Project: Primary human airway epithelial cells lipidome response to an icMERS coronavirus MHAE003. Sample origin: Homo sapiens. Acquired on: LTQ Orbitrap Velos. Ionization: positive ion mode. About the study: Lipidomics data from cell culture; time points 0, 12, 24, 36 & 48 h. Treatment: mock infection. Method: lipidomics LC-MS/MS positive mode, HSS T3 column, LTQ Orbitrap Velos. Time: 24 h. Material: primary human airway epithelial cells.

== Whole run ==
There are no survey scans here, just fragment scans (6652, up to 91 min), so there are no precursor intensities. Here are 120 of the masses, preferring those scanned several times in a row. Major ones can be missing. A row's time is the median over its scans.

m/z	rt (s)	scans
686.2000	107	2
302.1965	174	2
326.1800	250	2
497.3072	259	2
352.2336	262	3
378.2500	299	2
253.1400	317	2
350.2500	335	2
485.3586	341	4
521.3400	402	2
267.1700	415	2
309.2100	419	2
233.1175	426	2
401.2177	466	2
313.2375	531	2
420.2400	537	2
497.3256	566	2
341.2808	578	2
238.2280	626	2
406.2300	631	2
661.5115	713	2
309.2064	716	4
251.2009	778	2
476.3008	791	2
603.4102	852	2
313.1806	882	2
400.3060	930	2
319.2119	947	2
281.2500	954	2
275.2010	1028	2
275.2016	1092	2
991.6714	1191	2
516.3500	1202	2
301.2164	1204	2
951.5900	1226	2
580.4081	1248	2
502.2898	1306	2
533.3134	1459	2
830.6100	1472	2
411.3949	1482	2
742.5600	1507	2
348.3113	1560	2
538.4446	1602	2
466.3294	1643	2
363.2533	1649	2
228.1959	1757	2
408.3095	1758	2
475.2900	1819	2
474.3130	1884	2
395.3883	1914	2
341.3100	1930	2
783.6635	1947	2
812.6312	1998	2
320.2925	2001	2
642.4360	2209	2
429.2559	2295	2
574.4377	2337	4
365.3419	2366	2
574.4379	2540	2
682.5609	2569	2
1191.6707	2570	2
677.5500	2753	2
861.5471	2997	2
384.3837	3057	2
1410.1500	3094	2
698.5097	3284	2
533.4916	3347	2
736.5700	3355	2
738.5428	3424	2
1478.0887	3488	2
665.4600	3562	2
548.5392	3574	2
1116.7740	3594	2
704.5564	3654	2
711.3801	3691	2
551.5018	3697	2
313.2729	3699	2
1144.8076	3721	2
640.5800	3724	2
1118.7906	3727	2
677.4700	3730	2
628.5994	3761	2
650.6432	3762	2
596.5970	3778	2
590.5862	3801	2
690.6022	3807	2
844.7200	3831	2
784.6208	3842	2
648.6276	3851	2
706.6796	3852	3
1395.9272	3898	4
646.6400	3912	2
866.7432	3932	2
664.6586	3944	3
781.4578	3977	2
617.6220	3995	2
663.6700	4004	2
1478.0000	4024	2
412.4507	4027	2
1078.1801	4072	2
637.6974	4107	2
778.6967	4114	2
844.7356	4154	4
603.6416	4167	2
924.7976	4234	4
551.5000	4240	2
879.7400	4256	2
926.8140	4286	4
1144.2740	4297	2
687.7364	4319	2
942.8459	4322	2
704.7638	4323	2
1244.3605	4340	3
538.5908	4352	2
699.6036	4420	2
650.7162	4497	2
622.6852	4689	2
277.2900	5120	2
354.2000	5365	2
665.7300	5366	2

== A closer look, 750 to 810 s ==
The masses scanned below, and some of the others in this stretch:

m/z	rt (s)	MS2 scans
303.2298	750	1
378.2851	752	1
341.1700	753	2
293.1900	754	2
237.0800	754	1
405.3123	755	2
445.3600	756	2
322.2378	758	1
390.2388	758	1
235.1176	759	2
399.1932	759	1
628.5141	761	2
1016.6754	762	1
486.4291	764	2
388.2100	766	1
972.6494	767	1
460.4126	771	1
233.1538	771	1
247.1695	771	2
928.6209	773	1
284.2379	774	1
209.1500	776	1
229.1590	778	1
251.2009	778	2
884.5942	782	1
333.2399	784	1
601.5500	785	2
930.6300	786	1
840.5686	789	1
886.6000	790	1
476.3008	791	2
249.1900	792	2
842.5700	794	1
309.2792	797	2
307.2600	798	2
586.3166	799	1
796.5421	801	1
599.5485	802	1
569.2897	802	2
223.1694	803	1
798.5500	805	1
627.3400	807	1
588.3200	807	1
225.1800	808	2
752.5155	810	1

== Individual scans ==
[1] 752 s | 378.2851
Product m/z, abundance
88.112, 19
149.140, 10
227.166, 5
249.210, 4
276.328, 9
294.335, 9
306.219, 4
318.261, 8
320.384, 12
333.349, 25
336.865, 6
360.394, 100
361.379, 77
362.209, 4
Fragments with one fitting formula: 149.140 C5H17N4O+, 88.112 C5H14N+.

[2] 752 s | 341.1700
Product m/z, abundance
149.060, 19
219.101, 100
Tentative composition C16H25N2O6+.
Annotated peaks:
- 149.060: C9H9O2+
- 219.101: C13H15O3+

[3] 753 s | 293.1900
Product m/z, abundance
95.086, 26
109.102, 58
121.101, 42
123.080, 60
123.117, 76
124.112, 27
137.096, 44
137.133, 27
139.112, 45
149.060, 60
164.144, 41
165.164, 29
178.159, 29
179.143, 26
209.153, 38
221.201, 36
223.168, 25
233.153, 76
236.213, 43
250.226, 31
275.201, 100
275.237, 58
Fragments with one fitting formula: 165.164 C12H21+, 137.133 C10H17+, 123.117 C9H15+, 121.101 C9H13+, 109.102 C8H13+, 95.086 C7H11+.

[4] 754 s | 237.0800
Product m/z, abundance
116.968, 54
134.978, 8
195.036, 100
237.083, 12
Likely inorganic or metal-containing ion.

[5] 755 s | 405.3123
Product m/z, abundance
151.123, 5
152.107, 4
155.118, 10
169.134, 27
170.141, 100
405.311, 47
Formula candidates: C24H41N2O3+, score 0.21.

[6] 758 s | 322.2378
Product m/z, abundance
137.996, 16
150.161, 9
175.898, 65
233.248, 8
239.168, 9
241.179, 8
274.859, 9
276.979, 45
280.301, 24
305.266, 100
Tentative composition C19H32NO3+. Some main peaks are unassigned, so the spectrum may be mixed.

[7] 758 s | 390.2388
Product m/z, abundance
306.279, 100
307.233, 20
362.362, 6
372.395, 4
Tentative composition C21H32N3O4+. This scan alone may not settle the call. Some main peaks are unassigned, so the spectrum may be mixed.

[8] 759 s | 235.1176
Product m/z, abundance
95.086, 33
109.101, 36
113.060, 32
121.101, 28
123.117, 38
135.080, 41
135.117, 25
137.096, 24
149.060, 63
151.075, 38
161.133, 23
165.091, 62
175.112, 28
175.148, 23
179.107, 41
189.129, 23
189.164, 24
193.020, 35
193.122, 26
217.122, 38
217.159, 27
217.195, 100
Fragments with one fitting formula: 95.086 C7H11+.

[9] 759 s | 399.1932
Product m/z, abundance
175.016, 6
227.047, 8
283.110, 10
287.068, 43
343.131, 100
Mass differences fit C4H8 to 343.131. Formula candidates: C20H32O6P+, score 0.33. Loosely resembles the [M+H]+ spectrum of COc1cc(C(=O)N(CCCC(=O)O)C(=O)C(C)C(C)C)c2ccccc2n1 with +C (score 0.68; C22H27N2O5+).

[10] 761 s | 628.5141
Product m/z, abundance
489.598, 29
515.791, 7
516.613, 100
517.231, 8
Likely inorganic or metal-containing ion. This scan alone may not settle the call.

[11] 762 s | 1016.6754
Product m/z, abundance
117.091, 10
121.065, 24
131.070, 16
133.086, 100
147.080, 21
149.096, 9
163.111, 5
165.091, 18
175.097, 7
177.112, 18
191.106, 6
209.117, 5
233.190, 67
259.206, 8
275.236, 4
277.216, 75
Likely formula C50H94O19 ([M+NH4]+, ion C50H98NO19+).
Annotated peaks:
- 117.091: C6H13O2+
- 121.065: C8H9O+
- 131.070: C6H11O3+
- 133.086: C6H13O3+
- 147.080: C10H11O+
- 149.096: C10H13O+
- 163.111: C11H15O+
- 165.091: C10H13O2+
- 175.097: C8H15O4+
- 177.112: C8H17O4+
- 191.106: C12H15O2+
- 209.117: C12H17O3+
- 233.190: C16H25O+
- 259.206: C18H27O+
- 275.236: C19H31O+
- 277.216: C18H29O2+
Candidates for C50H94O19 [M+NH4]+, with the chance of each:
- CC(C)(C)CC(C)(C)c1ccc(OCCOCCOCCOCCOCCOCCOCCOCCOCCOCCOCCOCCOCCOCCOCCOCCOCCOCCO)cc1 (0.30)
- CCCCCCCCc1ccc(OCCOCCOCCOCCOCCOCCOCCOCCOCCOCCOCCOCCOCCOCCOCCOCCOCCOCCO)cc1 (0.28)
- other (0.42)

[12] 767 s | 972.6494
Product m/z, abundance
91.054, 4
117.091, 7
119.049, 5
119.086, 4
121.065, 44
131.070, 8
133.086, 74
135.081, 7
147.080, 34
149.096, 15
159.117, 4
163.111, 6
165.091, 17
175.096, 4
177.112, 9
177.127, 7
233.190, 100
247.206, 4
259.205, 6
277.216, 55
Likely formula C48H90O18 ([M+NH4]+, ion C48H94NO18+).
Annotated peaks:
- 91.054: C7H7+
- 117.091: C6H13O2+
- 119.049: C8H7O+
- 119.086: C9H11+
- 121.065: C8H9O+
- 131.070: C6H11O3+
- 133.086: C6H13O3+
- 135.081: C9H11O+
- 147.080: C10H11O+
- 149.096: C10H13O+
- 159.117: C12H15+
- 163.111: C11H15O+
- 165.091: C10H13O2+
- 175.096: C8H15O4+
- 177.112: C8H17O4+
- 177.127: C12H17O+
- 233.190: C16H25O+
- 247.206: C17H27O+
- 259.205: C18H27O+
- 277.216: C18H29O2+
Candidates for C48H90O18 [M+NH4]+, with the chance of each:
- CC(C)(C)CC(C)(C)c1ccc(OCCOCCOCCOCCOCCOCCOCCOCCOCCOCCOCCOCCOCCOCCOCCOCCOCCO)cc1 (0.20)
- CCCCCCCCc1ccc(OCCOCCOCCOCCOCCOCCOCCOCCOCCOCCOCCOCCOCCOCCOCCOCCOCCO)cc1 (0.18)
- other (0.62)

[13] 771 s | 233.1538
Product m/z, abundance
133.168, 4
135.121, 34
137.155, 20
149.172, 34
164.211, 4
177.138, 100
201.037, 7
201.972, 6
Tentative composition C15H21O2+. This scan alone may not settle the call. Some main peaks are unassigned, so the spectrum may be mixed.

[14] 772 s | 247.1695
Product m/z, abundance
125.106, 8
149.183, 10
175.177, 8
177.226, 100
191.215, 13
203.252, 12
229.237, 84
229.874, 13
Composition C16H23O2+; not identified further. This scan alone may not settle the call. Some main peaks are unassigned, so the spectrum may be mixed.

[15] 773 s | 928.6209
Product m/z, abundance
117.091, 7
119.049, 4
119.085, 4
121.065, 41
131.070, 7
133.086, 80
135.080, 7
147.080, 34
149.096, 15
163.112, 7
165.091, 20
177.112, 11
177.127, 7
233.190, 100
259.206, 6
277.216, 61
Likely formula C46H86O17 ([M+NH4]+, ion C46H90NO17+).
Annotated peaks:
- 117.091: C6H13O2+
- 119.049: C8H7O+
- 119.085: C9H11+
- 121.065: C8H9O+
- 131.070: C6H11O3+
- 133.086: C6H13O3+
- 135.080: C9H11O+
- 147.080: C10H11O+
- 149.096: C10H13O+
- 163.112: C11H15O+
- 165.091: C10H13O2+
- 177.112: C8H17O4+
- 177.127: C12H17O+
- 233.190: C16H25O+
- 259.206: C18H27O+
- 277.216: C18H29O2+
Candidates for C46H86O17 [M+NH4]+, with the chance of each:
- CC(C)(C)CC(C)(C)c1ccc(OCCOCCOCCOCCOCCOCCOCCOCCOCCOCCOCCOCCOCCOCCOCCOCCO)cc1 (0.27)
- CCCCCCCCc1ccc(OCCOCCOCCOCCOCCOCCOCCOCCOCCOCCOCCOCCOCCOCCOCCOCCO)cc1 (0.13)
- other (0.60)

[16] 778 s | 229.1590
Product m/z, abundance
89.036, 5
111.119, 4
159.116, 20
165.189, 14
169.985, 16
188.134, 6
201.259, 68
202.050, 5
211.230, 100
Composition C16H21O+; not identified further. This scan alone may not settle the call. Some main peaks are unassigned, so the spectrum may be mixed.

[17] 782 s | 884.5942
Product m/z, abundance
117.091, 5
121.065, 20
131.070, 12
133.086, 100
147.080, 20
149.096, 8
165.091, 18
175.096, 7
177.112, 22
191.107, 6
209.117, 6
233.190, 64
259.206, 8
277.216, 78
Likely formula C44H82O16 ([M+NH4]+, ion C44H86NO16+).
Annotated peaks:
- 117.091: C6H13O2+
- 121.065: C8H9O+
- 131.070: C6H11O3+
- 133.086: C6H13O3+
- 147.080: C10H11O+
- 149.096: C10H13O+
- 165.091: C10H13O2+
- 175.096: C8H15O4+
- 177.112: C8H17O4+
- 191.107: C12H15O2+
- 209.117: C12H17O3+
- 233.190: C16H25O+
- 259.206: C18H27O+
- 277.216: C18H29O2+
Candidates for C44H82O16 [M+NH4]+, with the chance of each:
- CC(C)(C)CC(C)(C)c1ccc(OCCOCCOCCOCCOCCOCCOCCOCCOCCOCCOCCOCCOCCOCCOCCO)cc1 (0.42)
- CCCCCCCCc1ccc(OCCOCCOCCOCCOCCOCCOCCOCCOCCOCCOCCOCCOCCOCCOCCO)cc1 (0.12)
- other (0.46)

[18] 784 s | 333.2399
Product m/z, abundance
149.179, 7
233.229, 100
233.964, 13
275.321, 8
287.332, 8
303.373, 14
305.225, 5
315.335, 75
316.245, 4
Tentative composition C19H34NaO3+. This ion alone may not settle the call. Some main peaks are unassigned, so the spectrum may be mixed.

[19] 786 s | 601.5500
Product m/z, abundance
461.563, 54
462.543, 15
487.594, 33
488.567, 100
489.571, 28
Likely inorganic or metal-containing ion. This scan alone may not settle the call.

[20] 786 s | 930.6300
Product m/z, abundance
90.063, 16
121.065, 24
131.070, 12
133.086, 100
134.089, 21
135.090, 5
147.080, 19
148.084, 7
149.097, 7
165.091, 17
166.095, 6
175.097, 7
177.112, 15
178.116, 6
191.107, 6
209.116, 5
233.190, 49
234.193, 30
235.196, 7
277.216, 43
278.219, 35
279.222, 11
Tentative composition C46H90NO17+. What was isolated is the M+2 isotope of that ion.

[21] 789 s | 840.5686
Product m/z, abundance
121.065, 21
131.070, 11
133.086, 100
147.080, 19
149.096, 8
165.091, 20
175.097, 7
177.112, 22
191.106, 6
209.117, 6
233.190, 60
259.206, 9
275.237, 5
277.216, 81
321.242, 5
Likely formula C42H78O15 ([M+NH4]+, ion C42H82NO15+).
Annotated peaks:
- 121.065: C8H9O+
- 131.070: C6H11O3+
- 133.086: C6H13O3+
- 147.080: C10H11O+
- 149.096: C10H13O+
- 165.091: C10H13O2+
- 175.097: C8H15O4+
- 177.112: C8H17O4+
- 191.106: C12H15O2+
- 209.117: C12H17O3+
- 233.190: C16H25O+
- 259.206: C18H27O+
- 275.237: C19H31O+
- 277.216: C18H29O2+
- 321.242: C20H33O3+
Candidates for C42H78O15 [M+NH4]+, with the chance of each:
- Triton X-100.14, CC(C)(C)CC(C)(C)c1ccc(OCCOCCOCCOCCOCCOCCOCCOCCOCCOCCOCCOCCOCCOCCO)cc1 (0.45)
- CCCCCCCCc1ccc(OCCOCCOCCOCCOCCOCCOCCOCCOCCOCCOCCOCCOCCOCCO)cc1 (0.15)
- other (0.40)

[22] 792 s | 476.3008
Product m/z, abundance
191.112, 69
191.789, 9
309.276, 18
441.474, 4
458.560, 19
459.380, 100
Composition C27H42NO6+; not identified further. This scan alone may not settle the call. Some main peaks are unassigned, so the spectrum may be mixed.

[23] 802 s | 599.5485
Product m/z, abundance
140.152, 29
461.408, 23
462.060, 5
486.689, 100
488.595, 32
Likely inorganic or metal-containing ion. This scan alone may not settle the call.

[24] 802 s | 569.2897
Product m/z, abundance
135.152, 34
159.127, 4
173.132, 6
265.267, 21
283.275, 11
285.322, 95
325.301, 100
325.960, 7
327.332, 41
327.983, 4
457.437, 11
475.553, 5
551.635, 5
Tentative composition C36H41O6+. This scan alone may not settle the call. Some main peaks are unassigned, so the spectrum may be mixed.

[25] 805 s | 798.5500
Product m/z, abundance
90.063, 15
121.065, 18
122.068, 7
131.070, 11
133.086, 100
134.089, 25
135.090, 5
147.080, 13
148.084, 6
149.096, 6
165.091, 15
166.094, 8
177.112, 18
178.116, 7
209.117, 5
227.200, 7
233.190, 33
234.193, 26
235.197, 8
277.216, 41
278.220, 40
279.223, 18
Tentative composition C40H78NO14+. What was isolated is the M+2 isotope of that ion.

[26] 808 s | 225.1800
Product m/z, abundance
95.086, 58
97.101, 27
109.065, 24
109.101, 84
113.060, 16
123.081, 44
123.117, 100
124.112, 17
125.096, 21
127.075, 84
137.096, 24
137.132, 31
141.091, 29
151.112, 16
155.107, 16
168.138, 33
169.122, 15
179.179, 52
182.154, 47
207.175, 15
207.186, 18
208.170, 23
No annotation.

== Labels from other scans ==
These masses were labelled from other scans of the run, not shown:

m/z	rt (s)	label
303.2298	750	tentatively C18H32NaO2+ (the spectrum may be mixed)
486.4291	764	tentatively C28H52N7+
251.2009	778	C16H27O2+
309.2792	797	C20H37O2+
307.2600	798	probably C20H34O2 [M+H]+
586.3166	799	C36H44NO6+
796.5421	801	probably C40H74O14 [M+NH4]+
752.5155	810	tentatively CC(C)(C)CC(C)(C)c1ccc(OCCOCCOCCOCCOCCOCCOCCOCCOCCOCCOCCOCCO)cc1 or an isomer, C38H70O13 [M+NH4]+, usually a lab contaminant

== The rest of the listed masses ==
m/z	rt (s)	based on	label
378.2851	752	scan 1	no label
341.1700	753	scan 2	tentatively C16H25N2O6+
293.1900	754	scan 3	no label
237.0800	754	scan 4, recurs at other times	probably an inorganic or metal-containing ion (perhaps background, or a peak's tail)
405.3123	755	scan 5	no label
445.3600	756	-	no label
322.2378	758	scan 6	tentatively C19H32NO3+ (the spectrum may be mixed)
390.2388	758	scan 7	tentatively C21H32N3O4+ (the spectrum may be mixed)
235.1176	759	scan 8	no label
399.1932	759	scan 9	no label
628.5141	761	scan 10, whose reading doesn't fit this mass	no label
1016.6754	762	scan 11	probably C50H94O19 [M+NH4]+
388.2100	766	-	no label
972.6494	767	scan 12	probably C48H90O18 [M+NH4]+
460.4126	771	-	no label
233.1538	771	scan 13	tentatively C15H21O2+ (the spectrum may be mixed)
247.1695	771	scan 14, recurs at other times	probably C16H23O2+ (the spectrum may be mixed) (perhaps background, or a peak's tail)
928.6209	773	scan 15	probably C46H86O17 [M+NH4]+
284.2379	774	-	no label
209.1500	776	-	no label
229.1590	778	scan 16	probably C16H21O+ (the spectrum may be mixed)
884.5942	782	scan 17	probably C44H82O16 [M+NH4]+
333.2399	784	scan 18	tentatively C19H34NaO3+ (the spectrum may be mixed)
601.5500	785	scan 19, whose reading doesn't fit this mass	no label
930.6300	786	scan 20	perhaps an isotope peak of C46H90NO17+
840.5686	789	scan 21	probably C42H78O15 [M+NH4]+
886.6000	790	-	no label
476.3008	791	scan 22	probably C27H42NO6+ (the spectrum may be mixed)
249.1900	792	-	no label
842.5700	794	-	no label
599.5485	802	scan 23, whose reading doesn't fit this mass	no label
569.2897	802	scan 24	tentatively C36H41O6+ (the spectrum may be mixed)
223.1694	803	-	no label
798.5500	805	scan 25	perhaps an isotope peak of C40H78NO14+
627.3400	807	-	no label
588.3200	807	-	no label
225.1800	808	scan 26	no label